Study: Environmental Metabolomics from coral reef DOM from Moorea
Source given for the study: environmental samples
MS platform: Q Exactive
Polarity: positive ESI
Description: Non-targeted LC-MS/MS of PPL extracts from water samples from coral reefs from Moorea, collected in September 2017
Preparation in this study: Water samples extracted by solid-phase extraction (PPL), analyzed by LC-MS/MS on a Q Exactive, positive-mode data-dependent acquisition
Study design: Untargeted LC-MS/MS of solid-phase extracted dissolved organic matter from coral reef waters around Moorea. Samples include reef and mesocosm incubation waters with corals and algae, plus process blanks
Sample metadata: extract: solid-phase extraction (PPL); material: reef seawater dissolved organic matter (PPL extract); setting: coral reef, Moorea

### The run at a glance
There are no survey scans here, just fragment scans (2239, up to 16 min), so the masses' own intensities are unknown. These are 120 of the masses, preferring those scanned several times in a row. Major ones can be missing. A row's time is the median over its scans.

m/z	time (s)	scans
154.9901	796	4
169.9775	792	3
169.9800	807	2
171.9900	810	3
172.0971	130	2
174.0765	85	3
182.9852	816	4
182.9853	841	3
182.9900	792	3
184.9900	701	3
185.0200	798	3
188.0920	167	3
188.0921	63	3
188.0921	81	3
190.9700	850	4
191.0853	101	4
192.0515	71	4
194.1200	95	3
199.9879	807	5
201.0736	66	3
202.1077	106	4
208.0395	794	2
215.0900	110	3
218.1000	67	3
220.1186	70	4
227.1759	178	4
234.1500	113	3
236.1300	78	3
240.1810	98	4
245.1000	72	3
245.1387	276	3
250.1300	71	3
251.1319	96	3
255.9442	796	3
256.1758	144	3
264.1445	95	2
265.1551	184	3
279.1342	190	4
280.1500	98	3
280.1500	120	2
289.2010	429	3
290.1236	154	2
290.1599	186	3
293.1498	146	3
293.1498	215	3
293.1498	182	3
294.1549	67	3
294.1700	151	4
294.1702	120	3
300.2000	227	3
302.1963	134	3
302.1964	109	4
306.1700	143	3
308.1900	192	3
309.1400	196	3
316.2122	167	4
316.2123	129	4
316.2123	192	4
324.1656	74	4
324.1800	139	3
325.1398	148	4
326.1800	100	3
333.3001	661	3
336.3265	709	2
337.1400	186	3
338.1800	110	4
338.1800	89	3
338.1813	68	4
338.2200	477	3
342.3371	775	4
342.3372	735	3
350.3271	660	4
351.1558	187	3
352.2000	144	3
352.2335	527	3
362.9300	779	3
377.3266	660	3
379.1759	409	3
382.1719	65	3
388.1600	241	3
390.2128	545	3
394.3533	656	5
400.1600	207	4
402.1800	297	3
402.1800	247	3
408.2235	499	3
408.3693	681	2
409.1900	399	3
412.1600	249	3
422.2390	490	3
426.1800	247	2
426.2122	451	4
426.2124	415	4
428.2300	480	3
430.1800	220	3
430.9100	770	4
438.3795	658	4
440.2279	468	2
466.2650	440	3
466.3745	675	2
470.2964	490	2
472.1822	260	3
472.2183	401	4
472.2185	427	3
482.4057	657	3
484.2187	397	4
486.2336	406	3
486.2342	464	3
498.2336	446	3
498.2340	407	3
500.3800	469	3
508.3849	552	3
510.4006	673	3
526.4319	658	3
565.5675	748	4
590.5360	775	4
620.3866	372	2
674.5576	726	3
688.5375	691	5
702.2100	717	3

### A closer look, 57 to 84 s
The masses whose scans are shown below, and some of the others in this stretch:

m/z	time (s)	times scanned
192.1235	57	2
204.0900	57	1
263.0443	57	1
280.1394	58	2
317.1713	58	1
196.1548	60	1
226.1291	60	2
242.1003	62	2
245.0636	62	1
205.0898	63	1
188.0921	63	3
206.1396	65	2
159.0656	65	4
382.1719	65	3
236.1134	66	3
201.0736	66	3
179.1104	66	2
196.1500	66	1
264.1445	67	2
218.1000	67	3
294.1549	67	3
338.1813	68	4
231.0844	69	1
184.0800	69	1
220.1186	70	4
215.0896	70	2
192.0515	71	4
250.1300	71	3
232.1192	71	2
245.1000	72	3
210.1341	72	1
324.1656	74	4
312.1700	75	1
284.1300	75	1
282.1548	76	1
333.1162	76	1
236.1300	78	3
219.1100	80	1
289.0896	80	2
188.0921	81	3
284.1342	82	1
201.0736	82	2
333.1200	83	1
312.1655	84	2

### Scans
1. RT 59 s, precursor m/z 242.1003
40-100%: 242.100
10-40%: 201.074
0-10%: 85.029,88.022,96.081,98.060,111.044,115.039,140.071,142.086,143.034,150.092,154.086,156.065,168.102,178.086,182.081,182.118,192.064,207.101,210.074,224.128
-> Tentative composition C9H17NNaO5+. Estimated probability 0.76.
Peak formulas, by exact mass:
  m/z 85.029 C4H5O2+
  m/z 96.081 C6H10N+
  m/z 98.060 C5H8NO+
  m/z 111.044 C6H7O2+
  m/z 115.039 C5H7O3+
  m/z 140.071 C7H10NO2+
  m/z 142.086 C7H12NO2+
  m/z 143.034 C6H7O4+
  m/z 154.086 C8H12NO2+
  m/z 156.065 C7H10NO3+
  m/z 168.102 C9H14NO2+
  m/z 182.081 C9H12NO3+
  m/z 201.074 C7H14NaO5+
  m/z 210.074 C8H13NNaO4+
  m/z 242.100 precursor

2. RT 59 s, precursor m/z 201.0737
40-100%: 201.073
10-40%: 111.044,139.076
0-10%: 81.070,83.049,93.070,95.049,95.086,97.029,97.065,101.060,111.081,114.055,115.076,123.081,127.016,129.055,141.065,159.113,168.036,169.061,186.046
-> Low-mass fragments fit 169.061 C7H9N2O3+, 141.065 C6H9N2O2+, 129.055 C6H9O3+, 115.076 C6H11O2+, 101.060 C5H9O2+.

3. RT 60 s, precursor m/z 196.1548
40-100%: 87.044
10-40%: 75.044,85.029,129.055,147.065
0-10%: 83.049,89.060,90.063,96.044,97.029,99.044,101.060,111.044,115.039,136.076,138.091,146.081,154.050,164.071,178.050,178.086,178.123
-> C8H22NO4+; most likely C8H18O4 as [M+NH4]+. No structure assigned. Estimated probability 0.85.
Peak formulas, by exact mass:
  m/z 75.044 C3H7O2+
  m/z 83.049 C5H7O+
  m/z 85.029 C4H5O2+
  m/z 87.044 C4H7O2+
  m/z 89.060 C4H9O2+
  m/z 99.044 C5H7O2+
  m/z 101.060 C5H9O2+

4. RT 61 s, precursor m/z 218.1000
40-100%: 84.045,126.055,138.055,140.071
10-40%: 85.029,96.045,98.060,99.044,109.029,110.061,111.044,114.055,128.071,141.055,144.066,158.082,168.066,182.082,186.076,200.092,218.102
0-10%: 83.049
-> Ion formula C7H17NNaO5+; adduct and structure open. Another ion of the same compound would help confirm this. Estimated probability 0.95.
Peak formulas, by exact mass:
  m/z 83.049 C5H7O+
  m/z 84.045 C4H6NO+
  m/z 85.029 C4H5O2+
  m/z 96.045 C5H6NO+
  m/z 98.060 C5H8NO+
  m/z 99.044 C5H7O2+
  m/z 109.029 C6H5O2+
  m/z 110.061 C6H8NO+
  m/z 111.044 C6H7O2+
  m/z 114.055 C5H8NO2+
  m/z 126.055 C6H8NO2+
  m/z 128.071 C6H10NO2+
  m/z 140.071 C7H10NO2+
  m/z 141.055 C7H9O3+
  m/z 144.066 C6H10NO3+
  m/z 158.082 C7H12NO3+
  m/z 218.102 precursor

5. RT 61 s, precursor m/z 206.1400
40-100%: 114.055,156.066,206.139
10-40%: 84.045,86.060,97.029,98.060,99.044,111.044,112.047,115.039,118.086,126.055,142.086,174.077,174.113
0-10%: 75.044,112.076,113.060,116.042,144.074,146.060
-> Ion formula C9H20NO4+; adduct and structure open.

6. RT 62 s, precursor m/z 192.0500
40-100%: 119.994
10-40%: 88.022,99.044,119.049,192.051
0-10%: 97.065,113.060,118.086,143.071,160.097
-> Tentative composition C6H10NO6+. Possibly formed in the source. Estimated probability 0.80.
Peak formulas, by exact mass:
  m/z 99.044 C5H7O2+
  m/z 119.994 C2H2NO5+
  m/z 192.051 precursor

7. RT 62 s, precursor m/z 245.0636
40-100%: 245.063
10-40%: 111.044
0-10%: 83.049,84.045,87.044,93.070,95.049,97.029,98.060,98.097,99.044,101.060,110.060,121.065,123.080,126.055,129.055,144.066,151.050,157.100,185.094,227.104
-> Tentative composition C8H14NaO7+. Another ion of the same compound would help confirm this. Estimated probability 0.84.
Peak formulas, by exact mass:
  m/z 83.049 C5H7O+
  m/z 87.044 C4H7O2+
  m/z 93.070 C7H9+
  m/z 95.049 C6H7O+
  m/z 97.029 C5H5O2+
  m/z 99.044 C5H7O2+
  m/z 101.060 C5H9O2+
  m/z 111.044 C6H7O2+
  m/z 129.055 C6H9O3+
  m/z 245.063 precursor

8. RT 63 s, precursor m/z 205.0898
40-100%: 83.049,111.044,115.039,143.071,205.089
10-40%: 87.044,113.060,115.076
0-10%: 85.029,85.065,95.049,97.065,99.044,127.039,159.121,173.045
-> Tentative composition C9H17O3S+. Estimated probability 0.60.
Peak formulas, by exact mass:
  m/z 83.049 C5H7O+
  m/z 85.029 C4H5O2+
  m/z 87.044 C4H7O2+
  m/z 99.044 C5H7O2+
  m/z 111.044 C6H7O2+
  m/z 113.060 C6H9O2+
  m/z 115.039 C5H7O3+
  m/z 115.076 C6H11O2+
  m/z 127.039 C6H7O3+
  m/z 143.071 C7H11O3+
  m/z 205.089 precursor
Possible structures for C9H17O3S [M]+ (probability):
  COC(=O)CCC(=O)CC[S+](C)C (in silico), p=14%
  not listed, p=86%

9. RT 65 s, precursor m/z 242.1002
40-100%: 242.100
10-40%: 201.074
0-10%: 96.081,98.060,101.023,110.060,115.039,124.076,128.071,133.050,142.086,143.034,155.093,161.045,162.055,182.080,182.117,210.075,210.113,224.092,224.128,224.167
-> C9H17NNaO5+; most likely C9H17NO5 as [M+Na]+. No structure assigned. Estimated probability 0.70.
Peak formulas, by exact mass:
  m/z 96.081 C6H10N+
  m/z 98.060 C5H8NO+
  m/z 101.023 C4H5O3+
  m/z 110.060 C6H8NO+
  m/z 115.039 C5H7O3+
  m/z 124.076 C7H10NO+
  m/z 128.071 C6H10NO2+
  m/z 133.050 C5H9O4+
  m/z 142.086 C7H12NO2+
  m/z 143.034 C6H7O4+
  m/z 161.045 C6H9O5+
  m/z 201.074 C7H14NaO5+
  m/z 242.100 precursor

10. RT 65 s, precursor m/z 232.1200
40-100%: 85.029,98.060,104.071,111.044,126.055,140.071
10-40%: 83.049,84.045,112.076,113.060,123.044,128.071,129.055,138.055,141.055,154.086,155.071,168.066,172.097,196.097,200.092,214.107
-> Low-mass fragments fit 155.071 C8H11O3+, 154.086 C8H12NO2+, 141.055 C7H9O3+, 140.071 C7H10NO2+, 129.055 C6H9O3+, 126.055 C6H8NO2+, 113.060 C6H9O2+, 112.076 C6H10NO+, 111.044 C6H7O2+, 104.071 C4H10NO2+, 98.060 C5H8NO+, 85.029 C4H5O2+, 84.045 C4H6NO+, 83.049 C5H7O+. Possible markers: 84.045 (glutamate or glutamine fragment).

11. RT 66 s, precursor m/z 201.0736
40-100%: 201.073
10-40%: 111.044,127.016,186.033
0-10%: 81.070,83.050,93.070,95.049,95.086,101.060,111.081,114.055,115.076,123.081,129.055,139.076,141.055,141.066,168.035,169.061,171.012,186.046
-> Tentative composition C7H14NaO5+. A better scan would help confirm this.

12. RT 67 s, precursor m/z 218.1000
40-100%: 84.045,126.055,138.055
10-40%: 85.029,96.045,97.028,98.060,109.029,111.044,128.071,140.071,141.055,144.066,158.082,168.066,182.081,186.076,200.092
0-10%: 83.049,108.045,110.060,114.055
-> C9H16NO5+; most likely C9H15NO5 as [M+H]+. No structure assigned. Estimated probability 0.77.
Peak formulas, by exact mass:
  m/z 83.049 C5H7O+
  m/z 84.045 C4H6NO+
  m/z 85.029 C4H5O2+
  m/z 96.045 C5H6NO+
  m/z 97.028 C5H5O2+
  m/z 98.060 C5H8NO+
  m/z 108.045 C6H6NO+
  m/z 109.029 C6H5O2+
  m/z 110.060 C6H8NO+
  m/z 111.044 C6H7O2+
  m/z 114.055 C5H8NO2+
  m/z 126.055 C6H8NO2+
  m/z 128.071 C6H10NO2+
  m/z 138.055 C7H8NO2+
  m/z 140.071 C7H10NO2+
  m/z 141.055 C7H9O3+
  m/z 144.066 C6H10NO3+
  m/z 158.082 C7H12NO3+
  m/z 168.066 C8H10NO3+
  m/z 182.081 C9H12NO3+
  m/z 186.076 C8H12NO4+
  m/z 200.092 C9H14NO4+

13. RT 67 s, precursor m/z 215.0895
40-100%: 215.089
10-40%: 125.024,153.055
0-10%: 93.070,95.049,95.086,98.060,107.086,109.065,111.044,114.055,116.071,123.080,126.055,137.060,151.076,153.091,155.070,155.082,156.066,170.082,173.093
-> Tentative composition C8H16NaO5+.

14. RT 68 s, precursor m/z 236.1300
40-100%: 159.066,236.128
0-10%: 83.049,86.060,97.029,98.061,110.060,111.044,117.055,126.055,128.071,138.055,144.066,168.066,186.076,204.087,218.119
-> Tentative composition C13H18NO3+.

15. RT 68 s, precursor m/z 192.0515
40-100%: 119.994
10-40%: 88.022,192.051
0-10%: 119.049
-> C7H14NOS2+; most likely C7H13NOS2 as [M+H]+. No structure assigned. A better scan would help confirm this. Estimated probability 0.72.
Peak formulas, by exact mass:
  m/z 88.022 C3H6NS+
  m/z 119.994 C3H6NS2+
  m/z 192.051 precursor

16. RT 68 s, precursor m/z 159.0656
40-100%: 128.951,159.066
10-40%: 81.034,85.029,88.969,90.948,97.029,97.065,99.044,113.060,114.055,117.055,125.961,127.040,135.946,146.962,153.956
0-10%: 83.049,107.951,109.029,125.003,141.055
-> C7H11O4+; most likely C7H10O4 as [M+H]+. No structure assigned.

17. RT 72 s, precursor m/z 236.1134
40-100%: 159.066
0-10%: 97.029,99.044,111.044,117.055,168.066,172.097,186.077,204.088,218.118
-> [M+NH4]+ of C9H14O6, probably triacetin, CC(=O)OCC(COC(C)=O)OC(C)=O. Estimated probability 0.79.
Peak formulas, by exact mass:
  m/z 117.055 C5H9O3+
  m/z 159.066 C7H11O4+
Possible structures for C9H14O6 [M+NH4]+ (probability):
  triacetin, CC(=O)OCC(COC(C)=O)OC(C)=O, p=79%
  1,1-diacetyloxypropan-2-yl acetate, CC(=O)OC(C)C(OC(C)=O)OC(C)=O, p=4%
  not listed, p=17%

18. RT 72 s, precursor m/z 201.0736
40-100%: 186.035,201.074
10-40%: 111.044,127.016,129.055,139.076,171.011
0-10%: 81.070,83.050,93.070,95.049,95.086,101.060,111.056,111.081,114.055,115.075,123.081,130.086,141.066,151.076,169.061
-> Tentative composition C7H14NaO5+.

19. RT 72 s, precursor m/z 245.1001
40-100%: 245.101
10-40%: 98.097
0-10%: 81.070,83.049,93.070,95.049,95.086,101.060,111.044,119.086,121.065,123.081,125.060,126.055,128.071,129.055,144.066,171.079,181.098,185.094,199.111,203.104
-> Low-mass fragments fit 128.071 C6H10NO2+, 126.055 C6H8NO2+, 121.065 C8H9O+, 119.086 C9H11+, 101.060 C5H9O2+, 98.097 C6H12N+, 95.086 C7H11+, 95.049 C6H7O+, 93.070 C7H9+, 83.049 C5H7O+, 81.070 C6H9+.

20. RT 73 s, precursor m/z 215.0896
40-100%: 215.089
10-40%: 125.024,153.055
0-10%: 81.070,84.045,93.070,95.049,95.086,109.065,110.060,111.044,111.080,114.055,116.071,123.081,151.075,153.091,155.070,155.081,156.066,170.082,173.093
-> Tentative composition C8H16NaO5+.

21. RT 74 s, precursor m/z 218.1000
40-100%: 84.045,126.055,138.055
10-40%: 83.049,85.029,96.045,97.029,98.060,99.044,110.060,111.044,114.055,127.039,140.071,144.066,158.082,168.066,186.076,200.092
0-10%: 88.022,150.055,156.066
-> C9H16NO5+; most likely C9H15NO5 as [M+H]+. No structure assigned. Estimated probability 0.77.
Peak formulas, by exact mass:
  m/z 83.049 C5H7O+
  m/z 84.045 C4H6NO+
  m/z 85.029 C4H5O2+
  m/z 96.045 C5H6NO+
  m/z 97.029 C5H5O2+
  m/z 98.060 C5H8NO+
  m/z 99.044 C5H7O2+
  m/z 110.060 C6H8NO+
  m/z 111.044 C6H7O2+
  m/z 114.055 C5H8NO2+
  m/z 126.055 C6H8NO2+
  m/z 127.039 C6H7O3+
  m/z 138.055 C7H8NO2+
  m/z 140.071 C7H10NO2+
  m/z 144.066 C6H10NO3+
  m/z 150.055 C8H8NO2+
  m/z 156.066 C7H10NO3+
  m/z 158.082 C7H12NO3+
  m/z 168.066 C8H10NO3+
  m/z 186.076 C8H12NO4+
  m/z 200.092 C9H14NO4+

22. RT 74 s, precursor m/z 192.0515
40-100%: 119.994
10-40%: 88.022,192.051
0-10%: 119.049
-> C7H14NOS2+; most likely C7H13NOS2 as [M+H]+. No structure assigned. A better scan would help confirm this. Estimated probability 0.72.
Peak formulas, by exact mass:
  m/z 88.022 C3H6NS+
  m/z 119.994 C3H6NS2+
  m/z 192.051 precursor

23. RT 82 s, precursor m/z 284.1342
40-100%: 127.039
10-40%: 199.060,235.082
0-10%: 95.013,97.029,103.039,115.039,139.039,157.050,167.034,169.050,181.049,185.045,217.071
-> C10H22NO8+; most likely C10H18O8 as [M+NH4]+. No structure assigned. Estimated probability 0.99. Likely class: Organooxygen compounds.
Peak formulas, by exact mass:
  m/z 95.013 C5H3O2+
  m/z 97.029 C5H5O2+
  m/z 103.039 C4H7O3+
  m/z 115.039 C5H7O3+
  m/z 127.039 C6H7O3+
  m/z 139.039 C7H7O3+
  m/z 167.034 C8H7O4+
  m/z 185.045 C8H9O5+
  m/z 199.060 C9H11O5+
  m/z 235.082 C9H15O7+
Possible structures for C10H18O8 [M+NH4]+ (probability):
  COC(=O)C1(OC)CC(O)C(O)C(C(O)CO)O1 (in silico), p=16%
  COC1(C(=O)O)CC(O)CC(C(O)C(O)CO)O1, p=4%
  not listed, p=80%

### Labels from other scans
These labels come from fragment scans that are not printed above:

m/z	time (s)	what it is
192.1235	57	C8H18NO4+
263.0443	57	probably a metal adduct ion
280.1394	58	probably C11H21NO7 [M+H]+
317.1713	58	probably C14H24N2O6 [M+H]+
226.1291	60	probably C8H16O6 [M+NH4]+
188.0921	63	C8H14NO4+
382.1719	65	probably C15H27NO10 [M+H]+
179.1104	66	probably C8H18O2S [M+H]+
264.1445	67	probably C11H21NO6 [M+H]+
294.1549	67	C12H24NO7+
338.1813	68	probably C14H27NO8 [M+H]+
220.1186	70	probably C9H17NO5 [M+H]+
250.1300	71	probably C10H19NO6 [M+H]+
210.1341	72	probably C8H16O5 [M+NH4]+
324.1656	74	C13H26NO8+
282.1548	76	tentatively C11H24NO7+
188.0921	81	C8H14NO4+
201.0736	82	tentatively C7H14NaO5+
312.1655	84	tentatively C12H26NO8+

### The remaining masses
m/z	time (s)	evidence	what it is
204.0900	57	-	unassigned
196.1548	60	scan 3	probably C8H18O4 [M+NH4]+
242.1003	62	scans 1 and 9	probably C9H17NO5 [M+Na]+
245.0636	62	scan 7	tentatively C8H14NaO7+
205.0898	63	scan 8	tentatively C9H17O3S+
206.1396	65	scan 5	probably C9H20NO4+
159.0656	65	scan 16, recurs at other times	probably C7H10O4 [M+H]+ (perhaps background, or a peak's tail)
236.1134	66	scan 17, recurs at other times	likely triacetin, C9H14O6 [M+NH4]+ (perhaps background, or a peak's tail)
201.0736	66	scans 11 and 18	tentatively C7H14NaO5+
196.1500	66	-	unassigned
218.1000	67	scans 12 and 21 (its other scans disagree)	probably C9H15NO5 [M+H]+
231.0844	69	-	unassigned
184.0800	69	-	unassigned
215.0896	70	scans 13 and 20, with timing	probably [M+Na]+ of the molecule that gives 210.1341 (C8H16O5)
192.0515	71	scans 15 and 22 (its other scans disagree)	probably C7H13NOS2 [M+H]+
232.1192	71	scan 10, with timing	probably [M+H-H2O]+ of the molecule that gives 250.1300 (C10H19NO6)
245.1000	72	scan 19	unassigned
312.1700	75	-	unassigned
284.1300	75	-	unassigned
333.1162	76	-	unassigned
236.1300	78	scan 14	tentatively C13H18NO3+
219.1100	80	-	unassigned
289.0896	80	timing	probably [M+Na]+ of the molecule that gives 284.1342 (C10H18O8)
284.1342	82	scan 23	probably C10H18O8 [M+NH4]+
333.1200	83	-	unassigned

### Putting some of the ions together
- At 71 s, 2 masses probably come from one molecule, C10H19NO6: 250.1300 [M+H]+ and 232.1192 [M+H-H2O]+.
- At 72 s, 2 masses probably come from one molecule, C8H16O5: 210.1341 [M+NH4]+ and 215.0896 [M+Na]+.
- At 82 s, 2 masses probably come from one molecule, C10H18O8: 284.1342 [M+NH4]+ and 289.0896 [M+Na]+.